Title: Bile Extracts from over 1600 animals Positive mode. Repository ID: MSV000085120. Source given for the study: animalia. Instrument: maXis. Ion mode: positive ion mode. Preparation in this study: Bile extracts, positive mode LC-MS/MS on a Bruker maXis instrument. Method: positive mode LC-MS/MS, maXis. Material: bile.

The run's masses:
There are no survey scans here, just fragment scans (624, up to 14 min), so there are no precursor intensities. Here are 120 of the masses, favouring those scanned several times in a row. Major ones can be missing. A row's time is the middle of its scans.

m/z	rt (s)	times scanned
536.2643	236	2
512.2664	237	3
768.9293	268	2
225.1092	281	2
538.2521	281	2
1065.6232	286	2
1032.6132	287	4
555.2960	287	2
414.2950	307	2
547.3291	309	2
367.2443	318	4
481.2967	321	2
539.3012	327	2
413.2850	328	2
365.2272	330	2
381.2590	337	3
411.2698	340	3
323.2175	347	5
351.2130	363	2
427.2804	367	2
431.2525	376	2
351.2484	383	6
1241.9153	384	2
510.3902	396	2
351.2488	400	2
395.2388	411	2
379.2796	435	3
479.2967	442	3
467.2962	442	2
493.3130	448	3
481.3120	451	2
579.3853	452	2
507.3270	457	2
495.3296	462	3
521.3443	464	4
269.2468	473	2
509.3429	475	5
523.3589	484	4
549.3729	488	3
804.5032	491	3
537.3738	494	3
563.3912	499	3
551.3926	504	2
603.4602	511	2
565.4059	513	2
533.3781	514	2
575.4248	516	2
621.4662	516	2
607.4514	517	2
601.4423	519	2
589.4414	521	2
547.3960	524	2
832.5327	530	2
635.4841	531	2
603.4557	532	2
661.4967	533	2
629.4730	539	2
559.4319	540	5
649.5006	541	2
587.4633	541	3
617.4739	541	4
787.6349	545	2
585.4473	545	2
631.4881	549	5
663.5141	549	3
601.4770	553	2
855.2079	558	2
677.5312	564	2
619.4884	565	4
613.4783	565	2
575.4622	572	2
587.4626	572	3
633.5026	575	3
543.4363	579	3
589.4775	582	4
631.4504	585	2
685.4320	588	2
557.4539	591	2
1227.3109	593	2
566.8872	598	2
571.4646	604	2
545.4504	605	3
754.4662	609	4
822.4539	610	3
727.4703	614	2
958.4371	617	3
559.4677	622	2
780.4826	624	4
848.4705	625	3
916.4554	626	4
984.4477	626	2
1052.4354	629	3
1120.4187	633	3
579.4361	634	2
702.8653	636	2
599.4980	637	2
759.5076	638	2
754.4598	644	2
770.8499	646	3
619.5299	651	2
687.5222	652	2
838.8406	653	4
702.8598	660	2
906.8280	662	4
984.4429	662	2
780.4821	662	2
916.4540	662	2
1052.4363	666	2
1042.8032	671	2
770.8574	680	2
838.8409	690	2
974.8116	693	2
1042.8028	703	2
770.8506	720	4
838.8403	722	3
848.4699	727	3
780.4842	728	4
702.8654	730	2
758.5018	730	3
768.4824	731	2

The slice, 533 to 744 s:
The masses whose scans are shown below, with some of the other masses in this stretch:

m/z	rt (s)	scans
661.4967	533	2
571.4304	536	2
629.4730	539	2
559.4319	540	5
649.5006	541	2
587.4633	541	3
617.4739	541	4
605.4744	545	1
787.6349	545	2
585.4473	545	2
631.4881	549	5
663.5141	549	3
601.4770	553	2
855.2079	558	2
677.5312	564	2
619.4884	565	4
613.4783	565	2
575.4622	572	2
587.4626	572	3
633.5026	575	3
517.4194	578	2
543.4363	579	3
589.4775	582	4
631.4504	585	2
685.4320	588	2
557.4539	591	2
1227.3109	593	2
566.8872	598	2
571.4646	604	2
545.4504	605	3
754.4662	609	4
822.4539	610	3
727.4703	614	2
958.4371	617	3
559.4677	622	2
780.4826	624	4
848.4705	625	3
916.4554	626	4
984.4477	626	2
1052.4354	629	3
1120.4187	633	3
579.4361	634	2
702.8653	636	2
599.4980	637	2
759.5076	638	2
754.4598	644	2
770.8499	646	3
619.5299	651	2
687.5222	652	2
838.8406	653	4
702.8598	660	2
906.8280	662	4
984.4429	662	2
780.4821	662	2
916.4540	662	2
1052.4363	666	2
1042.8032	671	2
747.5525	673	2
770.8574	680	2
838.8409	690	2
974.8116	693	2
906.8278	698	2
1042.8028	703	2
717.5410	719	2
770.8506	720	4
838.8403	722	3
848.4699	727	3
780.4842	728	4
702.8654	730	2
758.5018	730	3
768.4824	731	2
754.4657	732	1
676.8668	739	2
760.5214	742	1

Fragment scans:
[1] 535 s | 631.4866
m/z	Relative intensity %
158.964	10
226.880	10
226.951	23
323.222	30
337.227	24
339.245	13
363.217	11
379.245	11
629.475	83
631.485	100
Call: Composition C37H68NaO6+; not identified further. This scan alone may not settle the call.

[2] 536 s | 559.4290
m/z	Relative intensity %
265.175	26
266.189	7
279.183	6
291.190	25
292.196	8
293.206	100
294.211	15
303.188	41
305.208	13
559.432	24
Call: Ion formula probably C33H60NaO5+. This scan alone may not settle the call. (p = 0.74)

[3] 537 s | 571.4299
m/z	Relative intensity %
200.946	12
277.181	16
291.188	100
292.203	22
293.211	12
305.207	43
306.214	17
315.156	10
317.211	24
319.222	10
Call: Formula candidates: C31H59N2O7+ 0.22.

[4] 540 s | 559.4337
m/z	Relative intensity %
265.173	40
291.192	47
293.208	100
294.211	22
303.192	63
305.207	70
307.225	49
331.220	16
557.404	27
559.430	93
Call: Ion formula probably C33H60NaO5+. This scan alone may not settle the call. (p = 0.72)

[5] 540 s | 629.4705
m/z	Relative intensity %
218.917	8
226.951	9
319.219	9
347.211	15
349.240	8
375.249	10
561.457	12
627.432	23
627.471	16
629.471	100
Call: Ion formula probably C37H66NaO6+. This scan alone may not settle the call.

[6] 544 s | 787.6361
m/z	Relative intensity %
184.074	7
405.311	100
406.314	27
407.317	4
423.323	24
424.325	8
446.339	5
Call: Composition C54H84NaO2+; not identified further. (p = 1.00) Likely class: Steroids and steroid derivatives.

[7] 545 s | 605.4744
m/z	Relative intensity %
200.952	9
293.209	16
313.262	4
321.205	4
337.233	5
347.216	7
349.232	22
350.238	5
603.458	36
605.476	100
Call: Ion formula probably C37H65O6+. This scan alone may not settle the call.

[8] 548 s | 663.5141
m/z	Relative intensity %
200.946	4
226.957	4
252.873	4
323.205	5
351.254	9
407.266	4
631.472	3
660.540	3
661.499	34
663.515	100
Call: Ion formula probably C38H72NaO7+. This scan alone may not settle the call.

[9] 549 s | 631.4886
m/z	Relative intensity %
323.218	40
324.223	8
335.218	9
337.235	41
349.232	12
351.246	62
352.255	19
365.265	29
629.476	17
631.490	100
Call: Composition C37H68NaO6+; not identified further. (p = 0.93) Likely class: Glycerolipids. This scan alone may not settle the call.

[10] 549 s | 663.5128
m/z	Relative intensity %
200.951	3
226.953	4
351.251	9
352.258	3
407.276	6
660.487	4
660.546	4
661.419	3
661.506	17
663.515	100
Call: Ion formula probably C38H72NaO7+. This scan alone may not settle the call.

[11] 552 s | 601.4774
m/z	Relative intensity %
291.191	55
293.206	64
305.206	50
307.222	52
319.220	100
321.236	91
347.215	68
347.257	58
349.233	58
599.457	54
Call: Formula candidates: C33H65N2O7+ 0.14.

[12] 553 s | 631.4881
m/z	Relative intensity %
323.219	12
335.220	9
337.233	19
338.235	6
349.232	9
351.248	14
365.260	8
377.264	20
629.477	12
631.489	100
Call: C37H68NaO6+; most likely C37H68O6 as [M+Na]+. No structure assigned. This scan alone may not settle the call. (p = 0.87)

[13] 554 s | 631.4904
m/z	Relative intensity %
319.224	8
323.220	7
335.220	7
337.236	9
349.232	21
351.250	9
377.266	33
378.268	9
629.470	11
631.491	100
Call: C37H68NaO6+; most likely C37H68O6 as [M+Na]+. No structure assigned. (p = 0.86) Likely class: Glycerolipids. This scan alone may not settle the call.

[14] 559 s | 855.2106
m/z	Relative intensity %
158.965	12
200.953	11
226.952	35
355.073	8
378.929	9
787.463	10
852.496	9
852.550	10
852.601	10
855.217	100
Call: Ion formula probably C42H40NaO18+. This scan alone may not settle the call.

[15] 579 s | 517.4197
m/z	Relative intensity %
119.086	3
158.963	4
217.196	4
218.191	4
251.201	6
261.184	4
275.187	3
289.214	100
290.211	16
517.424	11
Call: Formula candidates: C28H57N2O6+ 0.20.

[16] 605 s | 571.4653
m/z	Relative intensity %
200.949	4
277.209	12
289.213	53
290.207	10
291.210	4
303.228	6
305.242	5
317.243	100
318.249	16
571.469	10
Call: Formula candidates: C32H63N2O6+ 0.15.

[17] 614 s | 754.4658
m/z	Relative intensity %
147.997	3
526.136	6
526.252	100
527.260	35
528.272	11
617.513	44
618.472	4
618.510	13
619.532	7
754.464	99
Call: Formula candidates: C40H69NO10P+ 0.25.

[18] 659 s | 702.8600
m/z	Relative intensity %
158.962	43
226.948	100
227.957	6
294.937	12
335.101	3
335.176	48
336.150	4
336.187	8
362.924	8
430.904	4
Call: Likely salt cluster ion. This scan alone may not settle the call. (p = 0.77)

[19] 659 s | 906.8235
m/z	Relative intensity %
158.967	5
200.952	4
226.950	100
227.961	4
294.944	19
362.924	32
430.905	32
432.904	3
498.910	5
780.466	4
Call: Likely salt cluster ion. This scan alone may not settle the call. (p = 0.88)

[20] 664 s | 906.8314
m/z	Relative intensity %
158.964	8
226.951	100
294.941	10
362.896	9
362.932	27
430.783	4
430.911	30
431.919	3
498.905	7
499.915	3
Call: Likely salt cluster ion. This scan alone may not settle the call. (p = 0.88)

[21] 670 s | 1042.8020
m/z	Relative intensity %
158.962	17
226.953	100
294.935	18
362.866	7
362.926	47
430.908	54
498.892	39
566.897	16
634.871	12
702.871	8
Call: Likely salt cluster ion. (p = 0.95)

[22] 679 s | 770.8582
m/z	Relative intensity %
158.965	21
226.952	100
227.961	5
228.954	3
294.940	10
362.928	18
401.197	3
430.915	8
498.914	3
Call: Probably not a sample metabolite as such: salt cluster ion, C11H7O18F6Na10+. (p = 0.90)

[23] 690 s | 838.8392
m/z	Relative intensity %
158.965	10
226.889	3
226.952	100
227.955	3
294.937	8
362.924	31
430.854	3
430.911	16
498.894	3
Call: Likely salt cluster ion. (p = 0.89)

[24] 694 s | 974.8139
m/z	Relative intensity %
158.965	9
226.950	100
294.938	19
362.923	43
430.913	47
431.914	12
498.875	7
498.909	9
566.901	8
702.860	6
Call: Ion formula probably C63H108NO6+. This scan alone may not settle the call. Much of the strong signal is not assigned to this ion.

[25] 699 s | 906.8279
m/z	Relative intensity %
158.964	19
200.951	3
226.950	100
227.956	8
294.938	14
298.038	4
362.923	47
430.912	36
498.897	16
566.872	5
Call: Likely salt cluster ion. (p = 0.90)

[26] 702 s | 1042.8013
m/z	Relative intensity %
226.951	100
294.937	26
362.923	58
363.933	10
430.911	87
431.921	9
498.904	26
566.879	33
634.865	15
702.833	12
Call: Likely salt cluster ion. (p = 0.95)

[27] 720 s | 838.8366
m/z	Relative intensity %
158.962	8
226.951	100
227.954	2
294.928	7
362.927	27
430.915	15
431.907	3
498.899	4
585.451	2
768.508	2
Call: Likely salt cluster ion. (p = 0.89)

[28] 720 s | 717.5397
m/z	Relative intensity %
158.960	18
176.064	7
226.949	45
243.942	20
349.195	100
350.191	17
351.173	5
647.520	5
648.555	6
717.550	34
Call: Ion formula probably C45H74NaO5+. This scan alone may not settle the call.

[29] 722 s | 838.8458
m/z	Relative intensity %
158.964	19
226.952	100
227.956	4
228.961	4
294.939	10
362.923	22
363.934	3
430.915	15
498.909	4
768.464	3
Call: Probably not a sample metabolite as such: salt cluster ion, C12H8O20F6Na11+. (p = 0.89)

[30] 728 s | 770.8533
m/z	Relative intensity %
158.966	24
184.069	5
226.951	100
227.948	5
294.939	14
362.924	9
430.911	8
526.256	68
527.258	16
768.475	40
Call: Likely salt cluster ion. This scan alone may not settle the call. (p = 0.88)

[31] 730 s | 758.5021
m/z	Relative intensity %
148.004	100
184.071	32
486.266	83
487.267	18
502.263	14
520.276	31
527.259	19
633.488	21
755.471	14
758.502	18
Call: No annotation.

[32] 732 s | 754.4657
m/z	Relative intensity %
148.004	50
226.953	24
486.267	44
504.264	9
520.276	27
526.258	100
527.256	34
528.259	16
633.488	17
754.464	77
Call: Tentatively the lipid PS 34:5 (C40H68NO10P, [M+H]+). (p = 0.56)

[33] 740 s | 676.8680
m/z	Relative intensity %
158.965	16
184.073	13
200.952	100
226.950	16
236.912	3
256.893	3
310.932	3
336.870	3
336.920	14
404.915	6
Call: Likely inorganic or metal-containing ion. (p = 0.80)

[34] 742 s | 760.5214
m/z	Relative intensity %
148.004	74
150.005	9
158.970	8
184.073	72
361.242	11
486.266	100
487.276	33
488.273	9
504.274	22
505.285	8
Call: Fragments: 486.266 C24H41NO7P+, 184.073 C5H15NO4P+, 158.970 CH4O7P+. Lipid: PC O-36:8 (C44H74NO7P, [M+H]+).

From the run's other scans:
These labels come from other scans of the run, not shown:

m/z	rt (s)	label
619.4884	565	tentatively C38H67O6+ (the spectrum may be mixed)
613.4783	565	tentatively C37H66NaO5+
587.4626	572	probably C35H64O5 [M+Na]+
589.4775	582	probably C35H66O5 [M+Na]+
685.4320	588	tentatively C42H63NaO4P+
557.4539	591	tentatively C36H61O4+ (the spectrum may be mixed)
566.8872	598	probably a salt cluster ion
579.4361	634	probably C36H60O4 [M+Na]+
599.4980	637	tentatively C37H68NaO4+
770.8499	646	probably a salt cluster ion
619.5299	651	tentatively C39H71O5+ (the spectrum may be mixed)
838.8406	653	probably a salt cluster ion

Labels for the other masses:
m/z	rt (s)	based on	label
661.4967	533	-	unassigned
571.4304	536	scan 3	unassigned
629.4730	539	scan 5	tentatively C37H66NaO6+
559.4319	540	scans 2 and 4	tentatively C33H60NaO5+
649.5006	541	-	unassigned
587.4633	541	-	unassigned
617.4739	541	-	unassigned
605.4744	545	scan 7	tentatively C37H65O6+
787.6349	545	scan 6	C54H84NaO2+
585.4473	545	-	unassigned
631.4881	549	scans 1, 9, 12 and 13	probably C37H68O6 [M+Na]+
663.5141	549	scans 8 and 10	tentatively C38H72NaO7+
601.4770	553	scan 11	unassigned
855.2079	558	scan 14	tentatively C42H40NaO18+
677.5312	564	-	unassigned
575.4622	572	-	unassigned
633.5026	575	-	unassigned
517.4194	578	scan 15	unassigned
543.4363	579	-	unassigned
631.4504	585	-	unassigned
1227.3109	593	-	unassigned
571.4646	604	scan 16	unassigned
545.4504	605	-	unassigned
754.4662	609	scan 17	unassigned
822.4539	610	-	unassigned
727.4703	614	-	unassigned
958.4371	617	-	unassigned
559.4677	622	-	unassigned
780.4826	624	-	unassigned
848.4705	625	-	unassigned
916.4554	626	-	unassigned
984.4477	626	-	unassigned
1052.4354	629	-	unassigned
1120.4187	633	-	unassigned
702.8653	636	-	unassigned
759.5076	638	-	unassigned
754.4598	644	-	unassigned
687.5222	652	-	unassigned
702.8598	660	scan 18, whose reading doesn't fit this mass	unassigned
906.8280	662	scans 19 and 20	probably a salt cluster ion
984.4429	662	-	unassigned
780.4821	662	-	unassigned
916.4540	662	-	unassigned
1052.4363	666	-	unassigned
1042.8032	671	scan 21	probably a salt cluster ion
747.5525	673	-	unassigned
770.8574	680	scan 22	probably a salt cluster ion
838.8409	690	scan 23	probably a salt cluster ion
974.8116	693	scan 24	tentatively C63H108NO6+ (the spectrum may be mixed)
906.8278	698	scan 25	probably a salt cluster ion
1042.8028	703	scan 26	probably a salt cluster ion
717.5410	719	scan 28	tentatively C45H74NaO5+
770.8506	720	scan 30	probably a salt cluster ion
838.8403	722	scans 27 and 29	probably a salt cluster ion
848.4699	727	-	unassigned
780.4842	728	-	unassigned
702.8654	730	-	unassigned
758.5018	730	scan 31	unassigned
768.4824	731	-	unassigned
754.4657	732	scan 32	tentatively PS 34:5, C40H68NO10P [M+H]+
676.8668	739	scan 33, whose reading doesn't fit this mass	unassigned
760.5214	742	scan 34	PC O-36:8, C44H74NO7P [M+H]+